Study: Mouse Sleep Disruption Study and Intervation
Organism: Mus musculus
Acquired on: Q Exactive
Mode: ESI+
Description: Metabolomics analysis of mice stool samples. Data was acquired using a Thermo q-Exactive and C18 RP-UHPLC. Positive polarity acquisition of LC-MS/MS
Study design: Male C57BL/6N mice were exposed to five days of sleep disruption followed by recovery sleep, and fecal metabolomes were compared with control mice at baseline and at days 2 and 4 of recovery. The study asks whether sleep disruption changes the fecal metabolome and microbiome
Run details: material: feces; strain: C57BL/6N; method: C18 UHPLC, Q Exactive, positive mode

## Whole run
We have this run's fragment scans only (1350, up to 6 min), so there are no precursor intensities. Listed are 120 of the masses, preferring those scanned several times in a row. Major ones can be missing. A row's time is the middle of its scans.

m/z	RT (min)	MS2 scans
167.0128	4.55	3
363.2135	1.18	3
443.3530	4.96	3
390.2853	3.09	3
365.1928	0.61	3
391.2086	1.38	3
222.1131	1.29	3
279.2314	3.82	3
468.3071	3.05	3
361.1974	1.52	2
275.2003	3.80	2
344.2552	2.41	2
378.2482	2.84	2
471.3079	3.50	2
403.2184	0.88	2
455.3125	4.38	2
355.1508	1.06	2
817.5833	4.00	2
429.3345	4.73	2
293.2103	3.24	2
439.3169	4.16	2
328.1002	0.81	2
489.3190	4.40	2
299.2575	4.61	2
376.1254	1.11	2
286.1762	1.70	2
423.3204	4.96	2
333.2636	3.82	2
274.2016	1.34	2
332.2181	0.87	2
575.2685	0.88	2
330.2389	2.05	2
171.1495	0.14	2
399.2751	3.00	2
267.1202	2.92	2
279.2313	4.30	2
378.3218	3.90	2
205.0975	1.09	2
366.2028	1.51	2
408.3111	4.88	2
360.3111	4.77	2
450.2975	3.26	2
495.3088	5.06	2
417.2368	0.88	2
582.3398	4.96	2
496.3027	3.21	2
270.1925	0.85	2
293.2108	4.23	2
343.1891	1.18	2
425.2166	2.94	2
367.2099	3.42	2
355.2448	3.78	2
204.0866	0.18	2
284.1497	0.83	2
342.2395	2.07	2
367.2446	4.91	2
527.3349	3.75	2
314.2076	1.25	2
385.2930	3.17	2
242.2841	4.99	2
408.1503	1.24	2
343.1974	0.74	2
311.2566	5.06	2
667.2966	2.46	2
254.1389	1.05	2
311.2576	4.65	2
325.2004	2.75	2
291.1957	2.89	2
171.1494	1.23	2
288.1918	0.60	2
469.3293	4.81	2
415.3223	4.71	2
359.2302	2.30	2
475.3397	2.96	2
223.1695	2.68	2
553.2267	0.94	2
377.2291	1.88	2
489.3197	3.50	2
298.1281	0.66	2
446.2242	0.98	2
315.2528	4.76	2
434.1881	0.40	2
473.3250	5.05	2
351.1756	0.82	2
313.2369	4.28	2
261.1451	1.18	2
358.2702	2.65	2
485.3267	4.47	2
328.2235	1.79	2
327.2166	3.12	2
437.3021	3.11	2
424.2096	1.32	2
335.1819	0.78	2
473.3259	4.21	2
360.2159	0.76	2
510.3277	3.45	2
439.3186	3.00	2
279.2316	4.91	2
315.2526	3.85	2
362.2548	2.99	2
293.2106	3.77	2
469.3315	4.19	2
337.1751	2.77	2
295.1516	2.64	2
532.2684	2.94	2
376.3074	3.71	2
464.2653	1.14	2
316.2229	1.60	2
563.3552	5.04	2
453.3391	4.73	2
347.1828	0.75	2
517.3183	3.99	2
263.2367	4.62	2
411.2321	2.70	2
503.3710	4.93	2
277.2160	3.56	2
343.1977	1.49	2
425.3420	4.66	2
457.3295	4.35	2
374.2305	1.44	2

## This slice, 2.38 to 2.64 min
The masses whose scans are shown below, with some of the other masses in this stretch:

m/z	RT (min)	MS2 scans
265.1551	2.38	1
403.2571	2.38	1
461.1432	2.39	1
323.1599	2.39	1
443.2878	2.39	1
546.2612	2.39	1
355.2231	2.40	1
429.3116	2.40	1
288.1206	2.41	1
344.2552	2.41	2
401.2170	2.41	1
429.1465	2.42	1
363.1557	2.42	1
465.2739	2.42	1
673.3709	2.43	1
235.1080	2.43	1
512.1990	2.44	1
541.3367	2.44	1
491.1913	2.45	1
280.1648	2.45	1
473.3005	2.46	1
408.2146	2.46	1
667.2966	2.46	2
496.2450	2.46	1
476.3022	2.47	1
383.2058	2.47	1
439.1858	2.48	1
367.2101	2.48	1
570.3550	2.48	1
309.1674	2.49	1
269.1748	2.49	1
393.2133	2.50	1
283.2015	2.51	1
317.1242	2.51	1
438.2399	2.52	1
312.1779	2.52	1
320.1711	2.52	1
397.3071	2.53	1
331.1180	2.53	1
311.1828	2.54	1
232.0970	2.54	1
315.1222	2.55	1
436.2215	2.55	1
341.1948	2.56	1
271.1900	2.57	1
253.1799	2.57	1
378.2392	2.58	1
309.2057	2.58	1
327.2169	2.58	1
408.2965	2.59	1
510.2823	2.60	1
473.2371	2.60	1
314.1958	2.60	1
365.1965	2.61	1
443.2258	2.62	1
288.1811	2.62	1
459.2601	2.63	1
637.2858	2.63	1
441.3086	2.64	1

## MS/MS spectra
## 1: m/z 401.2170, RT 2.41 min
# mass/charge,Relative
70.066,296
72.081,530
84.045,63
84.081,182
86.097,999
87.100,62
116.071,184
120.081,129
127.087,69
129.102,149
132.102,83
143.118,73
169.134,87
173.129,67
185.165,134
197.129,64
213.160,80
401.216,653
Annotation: [M+H]+ of C21H28N4O4; a weak lead is CC(C)C(N)C(=O)NC(Cc1c[nH]c2ccccc12)C(=O)N1CCCC1C(=O)O or something close to it. Confidence 0.50. Likely class: Carboxylic acids and derivatives.
Ranked candidates for C21H28N4O4 [M+H]+: CC(C)C(N)C(=O)NC(Cc1c[nH]c2ccccc12)C(=O)N1CCCC1C(=O)O: 13% | something else: 87%
Fragment ions: 401.216: C21H29N4O4+ (precursor) | 213.160: C11H21N2O2+ loss of C10H8N2O2 | 197.129: C10H17N2O2+ | 185.165: C10H21N2O+ | 173.129: C8H17N2O2+ | 169.134: C9H17N2O+ | 143.118: C7H15N2O+ | 132.102: C6H14NO2+ | 129.102: C6H13N2O+ | 127.087: C6H11N2O+ | 120.081: C8H10N+ | 116.071: C5H10NO2+ | 86.097: C5H12N+ | 84.081: C5H10N+ | 84.045: C4H6NO+ | 72.081: C4H10N+ | 70.066: C4H8N+

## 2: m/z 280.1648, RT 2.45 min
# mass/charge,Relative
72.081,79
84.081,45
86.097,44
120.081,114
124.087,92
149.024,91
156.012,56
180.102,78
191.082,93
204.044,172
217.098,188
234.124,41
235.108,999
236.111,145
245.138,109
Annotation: Best ion formula, uncertain: C14H22N3O3+. Confidence 0.70.
Fragment ions: 235.108: C12H15N2O3+ loss of C2H7N | 234.124: C12H16N3O2+ loss of C2H6O | 217.098: C12H13N2O2+ | 191.082: C10H11N2O2+ loss of C4H11NO | 180.102: C10H14NO2+ loss of C4H8N2O | 149.024: C8H5O3+ loss of C6H17N3 | 124.087: C6H10N3+ loss of C8H12O3 | 120.081: C8H10N+ loss of C6H12N2O3 | 86.097: C5H12N+ loss of C9H10N2O3 | 84.081: C5H10N+ loss of C9H12N2O3 | 72.081: C4H10N+

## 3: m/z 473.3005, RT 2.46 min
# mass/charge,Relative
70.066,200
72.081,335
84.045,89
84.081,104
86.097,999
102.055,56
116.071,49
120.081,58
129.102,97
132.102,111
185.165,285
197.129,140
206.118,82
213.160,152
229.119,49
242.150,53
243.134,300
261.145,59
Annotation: C22H41N4O7+; most likely C22H40N4O7 as [M+H]+. No structure assigned. Confidence 0.72.
Fragment ions: 261.145: C11H21N2O5+ | 243.134: C11H19N2O4+ | 242.150: C11H20N3O3+ | 229.119: C10H17N2O4+ | 213.160: C11H21N2O2+ | 206.118: C12H16NO2+ | 197.129: C10H17N2O2+ | 185.165: C10H21N2O+ | 132.102: C6H14NO2+ | 129.102: C6H13N2O+ | 120.081: C8H10N+ | 116.071: C5H10NO2+ | 102.055: C4H8NO2+ | 86.097: C5H12N+ | 84.081: C5H10N+ | 84.045: C4H6NO+ | 72.081: C4H10N+ | 70.066: C4H8N+

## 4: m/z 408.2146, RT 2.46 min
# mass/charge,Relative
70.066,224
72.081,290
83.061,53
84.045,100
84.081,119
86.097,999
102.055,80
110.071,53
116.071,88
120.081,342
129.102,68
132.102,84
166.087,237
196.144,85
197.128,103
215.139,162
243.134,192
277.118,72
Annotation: [M+H]+ of C20H29N3O6; a weak lead is Leu-Glu-Phe, CC(C)CC(N)C(=O)NC(CCC(=O)O)C(=O)NC(Cc1ccccc1)C(=O)O or something close to it. Confidence 0.52.
Fragment ions: 277.118: C14H17N2O4+ loss of C6H13NO2 | 243.134: C11H19N2O4+ loss of C9H11NO2 | 215.139: C10H19N2O3+ loss of C10H11NO3 | 197.128: C10H17N2O2+ | 196.144: C10H18N3O+ | 166.087: C9H12NO2+ | 132.102: C6H14NO2+ | 129.102: C6H13N2O+ | 120.081: C8H10N+ | 116.071: C5H10NO2+ | 110.071: C5H8N3+ | 102.055: C4H8NO2+ | 86.097: C5H12N+ | 84.081: C5H10N+ | 84.045: C4H6NO+ | 83.061: C4H7N2+ | 72.081: C4H10N+ | 70.066: C4H8N+

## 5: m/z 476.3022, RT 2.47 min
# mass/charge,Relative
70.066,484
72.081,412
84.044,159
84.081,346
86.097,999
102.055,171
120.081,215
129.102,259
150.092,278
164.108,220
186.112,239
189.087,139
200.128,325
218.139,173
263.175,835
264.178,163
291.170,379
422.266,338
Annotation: Small ions: 120.081 C8H10N+, 102.055 C4H8NO2+, 86.097 C5H12N+, 84.081 C5H10N+, 84.044 C4H6NO+, 72.081 C4H10N+, 70.066 C4H8N+. Possible markers: 120.081 (phenylalanine immonium), 86.097 (leucine or isoleucine immonium), 84.081 (lysine or pipecolate immonium). No confident formula. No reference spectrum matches.

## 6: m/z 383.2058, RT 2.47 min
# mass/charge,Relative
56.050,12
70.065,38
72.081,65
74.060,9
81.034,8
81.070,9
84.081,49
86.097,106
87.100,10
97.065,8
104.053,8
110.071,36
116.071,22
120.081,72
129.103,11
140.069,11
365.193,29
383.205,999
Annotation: Comes out with scan 1, and together they fit one molecule, C21H28N4O4, as [M+H]+ there and [M+H-H2O]+ here. Without that clue: Small ions: 120.081 C8H10N+, 116.071 C5H10NO2+, 86.097 C5H12N+, 84.081 C5H10N+, 81.070 C6H9+, 74.060 C3H8NO+, 72.081 C4H10N+, 70.065 C4H8N+, 56.050 C3H6N+. Possible markers: 120.081 (phenylalanine immonium), 86.097 (leucine or isoleucine immonium), 84.081 (lysine or pipecolate immonium). Formula candidates: C14H32N4O6P+ 0.40. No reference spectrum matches.

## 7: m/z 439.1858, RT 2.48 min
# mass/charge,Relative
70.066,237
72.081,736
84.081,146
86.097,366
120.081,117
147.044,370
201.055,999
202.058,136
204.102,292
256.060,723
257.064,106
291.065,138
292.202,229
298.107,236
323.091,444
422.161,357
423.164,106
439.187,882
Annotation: C24H27N2O6+; most likely C24H26N2O6 as [M+H]+. No structure assigned. Confidence 0.84.
Fragment ions: 439.187: C24H27N2O6+ (precursor) | 422.161: C24H24NO6+ loss of NH3 | 323.091: C19H15O5+ loss of C5H12N2O | 298.107: C17H16NO4+ loss of C7H11NO2 | 291.065: C18H11O4+ loss of C6H16N2O2 | 256.060: C14H10NO4+ loss of C10H17NO2 | 204.102: C12H14NO2+ | 201.055: C12H9O3+ | 147.044: C9H7O2+ | 120.081: C8H10N+ | 86.097: C5H12N+ | 84.081: C5H10N+ | 72.081: C4H10N+ | 70.066: C4H8N+

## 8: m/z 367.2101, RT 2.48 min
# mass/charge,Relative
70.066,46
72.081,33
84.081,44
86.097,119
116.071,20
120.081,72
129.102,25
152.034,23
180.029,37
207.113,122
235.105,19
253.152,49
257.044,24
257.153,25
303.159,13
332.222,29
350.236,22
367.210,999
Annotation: Small ions: 120.081 C8H10N+, 116.071 C5H10NO2+, 86.097 C5H12N+, 84.081 C5H10N+, 72.081 C4H10N+, 70.066 C4H8N+. Possible markers: 120.081 (phenylalanine immonium), 86.097 (leucine or isoleucine immonium), 84.081 (lysine or pipecolate immonium). No confident formula. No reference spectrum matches.

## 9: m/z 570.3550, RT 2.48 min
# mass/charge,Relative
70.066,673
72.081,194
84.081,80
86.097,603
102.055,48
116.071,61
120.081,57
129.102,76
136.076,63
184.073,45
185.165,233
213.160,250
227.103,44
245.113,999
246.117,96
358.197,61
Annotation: Best ion formula, uncertain: C30H53NO7P+. This spectrum alone may not be enough to confirm it.

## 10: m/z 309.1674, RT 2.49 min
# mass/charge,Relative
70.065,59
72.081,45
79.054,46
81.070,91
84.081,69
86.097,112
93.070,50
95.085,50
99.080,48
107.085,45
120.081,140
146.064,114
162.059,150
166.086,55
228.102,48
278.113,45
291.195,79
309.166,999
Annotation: Small ions: 120.081 C8H10N+, 107.085 C8H11+, 95.085 C7H11+, 93.070 C7H9+, 86.097 C5H12N+, 84.081 C5H10N+, 81.070 C6H9+, 79.054 C6H7+, 72.081 C4H10N+, 70.065 C4H8N+. Possible markers: 120.081 (phenylalanine immonium), 86.097 (leucine or isoleucine immonium), 84.081 (lysine or pipecolate immonium). Formula candidates: C13H29N2O2S2+ 0.40. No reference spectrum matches.

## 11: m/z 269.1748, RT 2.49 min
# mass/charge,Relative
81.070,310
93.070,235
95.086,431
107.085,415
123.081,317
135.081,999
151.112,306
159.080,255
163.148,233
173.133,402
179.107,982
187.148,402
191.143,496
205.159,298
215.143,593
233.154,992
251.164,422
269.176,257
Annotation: Neutral losses: H2O to 251.164, 2 H2O to 233.154, 3 H2O to 215.143, CH2O2 + H2O to 205.159. Small ions: 163.148 C12H19+, 107.085 C8H11+, 95.086 C7H11+, 93.070 C7H9+, 81.070 C6H9+. No confident formula. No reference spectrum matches.

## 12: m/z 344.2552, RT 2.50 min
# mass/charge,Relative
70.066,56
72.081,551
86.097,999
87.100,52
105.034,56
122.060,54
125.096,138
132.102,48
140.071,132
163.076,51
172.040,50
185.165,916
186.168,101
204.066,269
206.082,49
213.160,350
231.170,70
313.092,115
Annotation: C17H34N3O4+; most likely C17H33N3O4 as [M+H]+. No structure assigned. Confidence 0.95. Likely class: Polypeptides.
Ranked candidates for C17H33N3O4 [M+H]+: Val-Ile-Ile, CCC(C)C(NC(=O)C(NC(=O)C(N)C(C)C)C(C)CC)C(=O)O: 6% | Val-Ile-Leu, CCC(C)C(NC(=O)C(N)C(C)C)C(=O)NC(CC(C)C)C(=O)O: 4% | Val-Leu-Ile, CCC(C)C(NC(=O)C(CC(C)C)NC(=O)C(N)C(C)C)C(=O)O: 3% | something else: 87%
Fragment ions: 231.170: C11H23N2O3+ loss of C6H11NO | 213.160: C11H21N2O2+ loss of C6H13NO2 | 185.165: C10H21N2O+ loss of C7H13NO3 | 163.076: C10H11O2+ | 140.071: C7H10NO2+ | 132.102: C6H14NO2+ | 125.096: C8H13O+ | 122.060: C7H8NO+ | 105.034: C7H5O+ | 86.097: C5H12N+ | 72.081: C4H10N+ | 70.066: C4H8N+

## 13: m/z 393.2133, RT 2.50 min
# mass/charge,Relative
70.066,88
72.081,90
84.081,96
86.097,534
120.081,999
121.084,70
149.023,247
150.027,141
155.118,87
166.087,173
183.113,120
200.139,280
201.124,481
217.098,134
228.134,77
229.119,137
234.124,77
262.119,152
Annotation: [M+H]+ of C19H28N4O5; a weak lead is Asn-Ile-Phe, CCC(C)C(NC(=O)C(N)CC(N)=O)C(=O)NC(Cc1ccccc1)C(=O)O or something close to it. Confidence 0.51.
Fragment ions: 262.119: C13H16N3O3+ loss of C6H13NO2 | 234.124: C12H16N3O2+ loss of C7H13NO3 | 229.119: C10H17N2O4+ loss of C9H12N2O | 228.134: C10H18N3O3+ loss of C9H11NO2 | 217.098: C12H13N2O2+ loss of C7H16N2O3 | 201.124: C9H17N2O3+ loss of C10H12N2O2 | 200.139: C9H18N3O2+ loss of C10H11NO3 | 183.113: C9H15N2O2+ | 166.087: C9H12NO2+ | 155.118: C8H15N2O+ | 149.023: C8H5O3+ | 120.081: C8H10N+ | 86.097: C5H12N+ | 84.081: C5H10N+ | 72.081: C4H10N+ | 70.066: C4H8N+

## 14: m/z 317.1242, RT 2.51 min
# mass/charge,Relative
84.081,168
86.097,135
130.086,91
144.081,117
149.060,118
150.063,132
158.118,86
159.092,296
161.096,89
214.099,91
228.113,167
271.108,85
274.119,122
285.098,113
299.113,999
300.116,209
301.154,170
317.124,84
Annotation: C15H17N4O4+; most likely C15H16N4O4 as [M+H]+. No structure assigned. This scan alone may not settle the call. Confidence 0.72.
Fragment ions: 317.124: C15H17N4O4+ (precursor) | 299.113: C15H15N4O3+ loss of H2O | 285.098: C14H13N4O3+ loss of CH4O | 274.119: C14H16N3O3+ loss of HNCO | 228.113: C13H14N3O+ loss of C2H3NO3 | 214.099: C12H12N3O+ loss of C3H5NO3 | 159.092: C10H11N2+ loss of C5H6N2O4 | 149.060: C9H9O2+ loss of C6H8N4O2 | 144.081: C10H10N+ loss of C5H7N3O4 | 130.086: C6H12NO2+ loss of C9H5N3O2 | 86.097: C5H12N+ | 84.081: C5H10N+

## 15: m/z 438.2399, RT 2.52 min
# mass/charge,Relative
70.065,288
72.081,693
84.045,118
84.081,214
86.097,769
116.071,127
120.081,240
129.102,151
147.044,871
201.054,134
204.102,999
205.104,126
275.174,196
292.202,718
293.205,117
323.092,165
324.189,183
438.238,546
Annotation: [M+H]+ of C25H31N3O4; best candidate, uncertain: Dicoumaroyl Spermidine, O=C(C=Cc1ccc(O)cc1)NCCCCNCCCNC(=O)C=Cc1ccc(O)cc1. Confidence 0.65.
Ranked candidates for C25H31N3O4 [M+H]+: Dicoumaroyl Spermidine, O=C(C=Cc1ccc(O)cc1)NCCCCNCCCNC(=O)C=Cc1ccc(O)cc1: 65% | O=C1CC(c2ccc(O)cc2)NCCCN(C(=O)C=Cc2ccc(O)cc2)CCCCN1: 5% | NCCCNCCCCN(C(=O)C=Cc1ccc(O)cc1)C(=O)C=Cc1ccc(O)cc1: 3% | something else: 27%
Fragment ions: 438.238: C25H32N3O4+ (precursor) | 292.202: C16H26N3O2+ loss of C9H6O2 | 275.174: C16H23N2O2+ loss of C9H9NO2 | 204.102: C12H14NO2+ | 201.054: C12H9O3+ | 147.044: C9H7O2+ | 129.102: C6H13N2O+ | 120.081: C8H10N+ | 116.071: C5H10NO2+ | 86.097: C5H12N+ | 84.081: C5H10N+ | 84.045: C4H6NO+ | 72.081: C4H10N+ | 70.065: C4H8N+

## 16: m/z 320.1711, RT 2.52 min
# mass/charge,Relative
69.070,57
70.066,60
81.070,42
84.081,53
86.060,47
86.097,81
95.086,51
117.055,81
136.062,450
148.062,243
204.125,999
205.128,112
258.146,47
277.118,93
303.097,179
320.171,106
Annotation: C15H22N5O3+; most likely C15H21N5O3 as [M+H]+. No structure assigned. Confidence 0.94.
Fragment ions: 320.171: C15H22N5O3+ (precursor) | 204.125: C10H14N5+ loss of C5H8O3 | 148.062: C6H6N5+ loss of C9H16O3 | 136.062: C5H6N5+ loss of C10H16O3 | 117.055: C5H9O3+ | 95.086: C7H11+ | 86.097: C5H12N+ | 86.060: C4H8NO+ | 84.081: C5H10N+ | 81.070: C6H9+ | 70.066: C4H8N+ | 69.070: C5H9+

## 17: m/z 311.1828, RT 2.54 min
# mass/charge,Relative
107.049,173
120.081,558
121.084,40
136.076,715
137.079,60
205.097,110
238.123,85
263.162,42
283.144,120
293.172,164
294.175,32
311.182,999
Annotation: Neutral losses: H2O to 293.172. Small ions: 120.081 C8H10N+. Possible markers: 120.081 (phenylalanine immonium). No confident formula. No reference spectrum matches.

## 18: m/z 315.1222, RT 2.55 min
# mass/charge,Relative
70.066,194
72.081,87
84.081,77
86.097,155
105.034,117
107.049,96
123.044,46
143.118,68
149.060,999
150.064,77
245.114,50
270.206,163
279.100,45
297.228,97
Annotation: Small ions: 86.097 C5H12N+, 84.081 C5H10N+, 72.081 C4H10N+, 70.066 C4H8N+. Possible markers: 86.097 (leucine or isoleucine immonium), 70.066 (proline immonium). No confident formula. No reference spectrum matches.

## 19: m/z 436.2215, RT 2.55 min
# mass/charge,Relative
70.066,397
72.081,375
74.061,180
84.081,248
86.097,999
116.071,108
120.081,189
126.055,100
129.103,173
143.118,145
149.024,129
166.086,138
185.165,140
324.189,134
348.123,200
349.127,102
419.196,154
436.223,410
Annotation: C25H30N3O4+; most likely C25H29N3O4 as [M+H]+. No structure assigned. This scan alone may not settle the call. Confidence 0.81.
Ranked candidates for C25H29N3O4 [M+H]+: Cadabicine, O=C1C=Cc2ccc(O)c(c2)Oc2ccc(cc2)C=CC(=O)NCCCNCCCCN1: 17% | O=C1C=Cc2ccc(cc2)Oc2cc(ccc2O)C=CC(=O)NCCCNCCCCN1 (in silico): 5% | something else: 78%
Fragment ions: 436.223: C25H30N3O4+ (precursor) | 419.196: C25H27N2O4+ loss of NH3 | 348.123: C21H18NO4+ loss of C4H12N2 | 185.165: C10H21N2O+ | 166.086: C9H12NO2+ | 149.024: C8H5O3+ | 143.118: C7H15N2O+ | 129.103: C6H13N2O+ | 126.055: C6H8NO2+ | 120.081: C8H10N+ | 116.071: C5H10NO2+ | 86.097: C5H12N+ | 84.081: C5H10N+ | 74.061: C3H8NO+ | 72.081: C4H10N+ | 70.066: C4H8N+

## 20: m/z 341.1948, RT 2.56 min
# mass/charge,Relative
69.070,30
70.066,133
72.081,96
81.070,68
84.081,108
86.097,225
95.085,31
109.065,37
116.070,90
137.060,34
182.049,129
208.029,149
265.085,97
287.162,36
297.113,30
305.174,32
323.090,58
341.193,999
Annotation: Neutral losses: 2 H2O to 305.174, 3 H2O to 287.162. Small ions: 116.070 C5H10NO2+, 95.085 C7H11+, 86.097 C5H12N+, 84.081 C5H10N+, 81.070 C6H9+, 72.081 C4H10N+, 70.066 C4H8N+, 69.070 C5H9+. Possible markers: 86.097 (leucine or isoleucine immonium), 84.081 (lysine or pipecolate immonium), 70.066 (proline immonium). No confident formula. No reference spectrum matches.

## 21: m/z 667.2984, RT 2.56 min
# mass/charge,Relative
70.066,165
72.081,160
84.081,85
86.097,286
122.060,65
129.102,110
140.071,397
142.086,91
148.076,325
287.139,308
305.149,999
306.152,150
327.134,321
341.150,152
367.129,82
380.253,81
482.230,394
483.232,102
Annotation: C34H43N4O10+; most likely C34H42N4O10 as [M+H]+. No structure assigned. Confidence 0.75.
Ranked candidates for C34H42N4O10 [M+H]+: COC(=O)C1C(=O)c2c([nH]c(CC3NC(=O)C(C)=C3CCO)c2C)C1c1[nH]c(CC2NC(=O)C(C(O)CO)=C2C)c(C)c1CCC(=O)O (in silico): 7% | Cc1c(C=O)[nH]c(Cc2[nH]c3c(c2C)C(=O)C(C(=O)O)C3c2[nH]c(CC3NC(=O)C(C(O)CO)C3C)c(C)c2CCC(=O)O)c1CCO (in silico): 3% | something else: 90%
Fragment ions: 482.230: C26H32N3O6+ loss of C8H11NO4 | 380.253: C20H34N3O4+ | 367.129: C20H19N2O5+ | 341.150: C19H21N2O4+ | 327.134: C18H19N2O4+ | 305.149: C16H21N2O4+ | 287.139: C16H19N2O3+ | 148.076: C9H10NO+ | 142.086: C7H12NO2+ | 140.071: C7H10NO2+ | 129.102: C6H13N2O+ | 122.060: C7H8NO+ | 86.097: C5H12N+ | 84.081: C5H10N+ | 72.081: C4H10N+ | 70.066: C4H8N+

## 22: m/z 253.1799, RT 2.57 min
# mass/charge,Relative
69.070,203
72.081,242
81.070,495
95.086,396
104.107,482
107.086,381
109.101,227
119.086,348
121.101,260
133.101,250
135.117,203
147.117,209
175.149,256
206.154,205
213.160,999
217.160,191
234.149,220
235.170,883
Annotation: Neutral losses: H2O to 235.170, 2 H2O to 217.160. Small ions: 147.117 C11H15+, 135.117 C10H15+, 133.101 C10H13+, 121.101 C9H13+, 119.086 C9H11+, 109.101 C8H13+, 107.086 C8H11+, 104.107 C5H14NO+, 95.086 C7H11+, 81.070 C6H9+, 72.081 C4H10N+, 69.070 C5H9+. Possible markers: 104.107 (choline). No confident formula. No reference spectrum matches.

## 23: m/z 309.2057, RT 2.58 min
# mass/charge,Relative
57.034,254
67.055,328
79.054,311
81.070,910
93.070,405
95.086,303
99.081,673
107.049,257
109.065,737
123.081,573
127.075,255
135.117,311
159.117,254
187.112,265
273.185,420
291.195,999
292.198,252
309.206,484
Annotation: Neutral losses: H2O to 291.195, 2 H2O to 273.185. Small ions: 159.117 C12H15+, 135.117 C10H15+, 95.086 C7H11+, 93.070 C7H9+, 81.070 C6H9+, 79.054 C6H7+, 67.055 C5H7+, 57.034 C3H5O+. No confident formula. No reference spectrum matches.

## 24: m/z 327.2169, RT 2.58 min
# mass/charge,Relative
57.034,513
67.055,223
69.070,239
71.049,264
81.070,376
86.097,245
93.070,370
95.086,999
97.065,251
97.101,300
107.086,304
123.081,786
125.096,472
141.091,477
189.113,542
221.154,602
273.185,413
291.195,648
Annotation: Neutral losses: 2 H2O to 291.195, 3 H2O to 273.185. Small ions: 107.086 C8H11+, 97.101 C7H13+, 95.086 C7H11+, 93.070 C7H9+, 86.097 C5H12N+, 81.070 C6H9+, 69.070 C5H9+, 67.055 C5H7+, 57.034 C3H5O+. Possible markers: 86.097 (leucine or isoleucine immonium). No confident formula. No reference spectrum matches.

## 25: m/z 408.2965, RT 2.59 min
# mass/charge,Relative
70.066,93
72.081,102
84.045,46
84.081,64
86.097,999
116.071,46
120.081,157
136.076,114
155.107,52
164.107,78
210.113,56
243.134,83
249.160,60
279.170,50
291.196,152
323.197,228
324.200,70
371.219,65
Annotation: Small ions: 120.081 C8H10N+, 86.097 C5H12N+, 84.081 C5H10N+, 72.081 C4H10N+, 70.066 C4H8N+. Possible markers: 120.081 (phenylalanine immonium), 86.097 (leucine or isoleucine immonium). Formula candidates: C20H42NO7+ 0.24. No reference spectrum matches.

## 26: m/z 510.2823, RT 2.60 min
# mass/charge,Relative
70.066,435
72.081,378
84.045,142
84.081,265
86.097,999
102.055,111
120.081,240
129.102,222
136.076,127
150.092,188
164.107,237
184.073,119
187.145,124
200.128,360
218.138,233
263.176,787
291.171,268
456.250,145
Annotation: Neutral losses: 3 H2O to 456.250. Small ions: 120.081 C8H10N+, 102.055 C4H8NO2+, 86.097 C5H12N+, 84.081 C5H10N+, 84.045 C4H6NO+, 72.081 C4H10N+, 70.066 C4H8N+. Possible markers: 120.081 (phenylalanine immonium), 84.081 (lysine or pipecolate immonium), 70.066 (proline immonium). No confident formula. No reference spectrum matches.

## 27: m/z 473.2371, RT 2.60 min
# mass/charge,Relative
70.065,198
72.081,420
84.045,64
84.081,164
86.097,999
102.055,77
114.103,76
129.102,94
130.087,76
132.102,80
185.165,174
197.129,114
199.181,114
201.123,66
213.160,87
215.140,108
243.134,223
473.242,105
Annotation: C24H33N4O6+; most likely C24H32N4O6 as [M+H]+. No structure assigned. This scan alone may not settle the call. Confidence 0.82.
Fragment ions: 473.242: C24H33N4O6+ (precursor) | 243.134: C11H19N2O4+ | 215.140: C10H19N2O3+ | 213.160: C11H21N2O2+ | 201.123: C9H17N2O3+ | 199.181: C11H23N2O+ | 197.129: C10H17N2O2+ | 185.165: C10H21N2O+ | 132.102: C6H14NO2+ | 130.087: C6H12NO2+ | 129.102: C6H13N2O+ | 114.103: C5H12N3+ | 102.055: C4H8NO2+ | 86.097: C5H12N+ | 84.081: C5H10N+ | 84.045: C4H6NO+ | 72.081: C4H10N+ | 70.065: C4H8N+

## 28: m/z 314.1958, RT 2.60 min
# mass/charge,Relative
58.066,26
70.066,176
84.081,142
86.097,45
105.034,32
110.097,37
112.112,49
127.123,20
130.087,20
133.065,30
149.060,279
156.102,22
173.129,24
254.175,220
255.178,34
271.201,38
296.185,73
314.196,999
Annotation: Best ion formula, uncertain: C16H28NO5+. This spectrum alone may not be enough to confirm it. Confidence 0.63.
Fragment ions: 314.196: C16H28NO5+ (precursor) | 296.185: C16H26NO4+ loss of H2O | 254.175: C14H24NO3+ loss of C2H4O2 | 156.102: C8H14NO2+ loss of C8H14O3 | 149.060: C9H9O2+ | 133.065: C9H9O+ | 105.034: C7H5O+

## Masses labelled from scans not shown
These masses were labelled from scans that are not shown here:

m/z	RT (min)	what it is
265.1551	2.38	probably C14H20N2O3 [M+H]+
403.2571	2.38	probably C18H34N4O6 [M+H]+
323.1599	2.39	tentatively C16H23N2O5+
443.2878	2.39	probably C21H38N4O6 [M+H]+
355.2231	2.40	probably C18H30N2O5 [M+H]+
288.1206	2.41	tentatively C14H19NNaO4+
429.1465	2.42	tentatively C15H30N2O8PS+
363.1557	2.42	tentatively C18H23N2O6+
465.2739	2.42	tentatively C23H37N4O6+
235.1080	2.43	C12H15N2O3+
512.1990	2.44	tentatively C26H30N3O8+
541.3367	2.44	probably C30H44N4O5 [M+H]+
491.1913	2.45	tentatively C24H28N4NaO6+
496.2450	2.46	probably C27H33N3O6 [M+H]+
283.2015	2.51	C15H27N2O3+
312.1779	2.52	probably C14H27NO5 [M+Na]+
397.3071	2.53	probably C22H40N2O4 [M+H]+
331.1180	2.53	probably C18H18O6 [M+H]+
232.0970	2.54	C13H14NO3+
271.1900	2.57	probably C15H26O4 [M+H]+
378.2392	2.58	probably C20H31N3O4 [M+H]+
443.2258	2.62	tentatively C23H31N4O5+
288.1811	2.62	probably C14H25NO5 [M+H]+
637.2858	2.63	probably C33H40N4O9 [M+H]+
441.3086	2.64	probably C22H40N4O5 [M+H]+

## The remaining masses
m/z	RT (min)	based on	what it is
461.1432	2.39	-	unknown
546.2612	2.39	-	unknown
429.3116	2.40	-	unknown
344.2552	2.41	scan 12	probably C17H33N3O4 [M+H]+
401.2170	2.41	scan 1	tentatively CC(C)C(N)C(=O)NC(Cc1c[nH]c2ccccc12)C(=O)N1CCCC1C(=O)O or an isomer, C21H28N4O4 [M+H]+
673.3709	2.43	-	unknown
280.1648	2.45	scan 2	tentatively C14H22N3O3+
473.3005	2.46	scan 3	probably C22H40N4O7 [M+H]+
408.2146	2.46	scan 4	tentatively Leu-Glu-Phe or an isomer, C20H29N3O6 [M+H]+
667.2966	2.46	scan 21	probably C34H42N4O10 [M+H]+
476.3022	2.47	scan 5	unknown
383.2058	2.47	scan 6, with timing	probably [M+H-H2O]+ of the molecule that gives 401.2170 (C21H28N4O4)
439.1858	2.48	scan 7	probably C24H26N2O6 [M+H]+
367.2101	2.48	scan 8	unknown
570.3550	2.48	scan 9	tentatively C30H53NO7P+
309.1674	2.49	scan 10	unknown
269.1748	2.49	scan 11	unknown
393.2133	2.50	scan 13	tentatively Asn-Ile-Phe or an isomer, C19H28N4O5 [M+H]+
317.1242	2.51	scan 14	probably C15H16N4O4 [M+H]+
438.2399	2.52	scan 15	tentatively Dicoumaroyl Spermidine, C25H31N3O4 [M+H]+
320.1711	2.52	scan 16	probably C15H21N5O3 [M+H]+
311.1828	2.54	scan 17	unknown
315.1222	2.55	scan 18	unknown
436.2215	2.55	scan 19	probably C25H29N3O4 [M+H]+
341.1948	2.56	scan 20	unknown
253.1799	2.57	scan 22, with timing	probably [M+H-H2O]+ of the molecule that gives 271.1900 (C15H26O4)
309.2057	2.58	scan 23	unknown
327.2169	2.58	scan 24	unknown
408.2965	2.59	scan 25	unknown
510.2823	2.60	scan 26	unknown
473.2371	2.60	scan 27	probably C24H32N4O6 [M+H]+
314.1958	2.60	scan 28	tentatively C16H28NO5+
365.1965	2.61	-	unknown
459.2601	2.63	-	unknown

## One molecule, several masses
- At 2.41 min, 2 masses probably come from one molecule, tentatively CC(C)C(N)C(=O)NC(Cc1c[nH]c2ccccc12)C(=O)N1CCCC1C(=O)O or an isomer (C21H28N4O4): 401.2170 [M+H]+ and 383.2058 [M+H-H2O]+.
- At 2.57 min, 2 masses probably come from one molecule, C15H26O4: 271.1900 [M+H]+ and 253.1799 [M+H-H2O]+.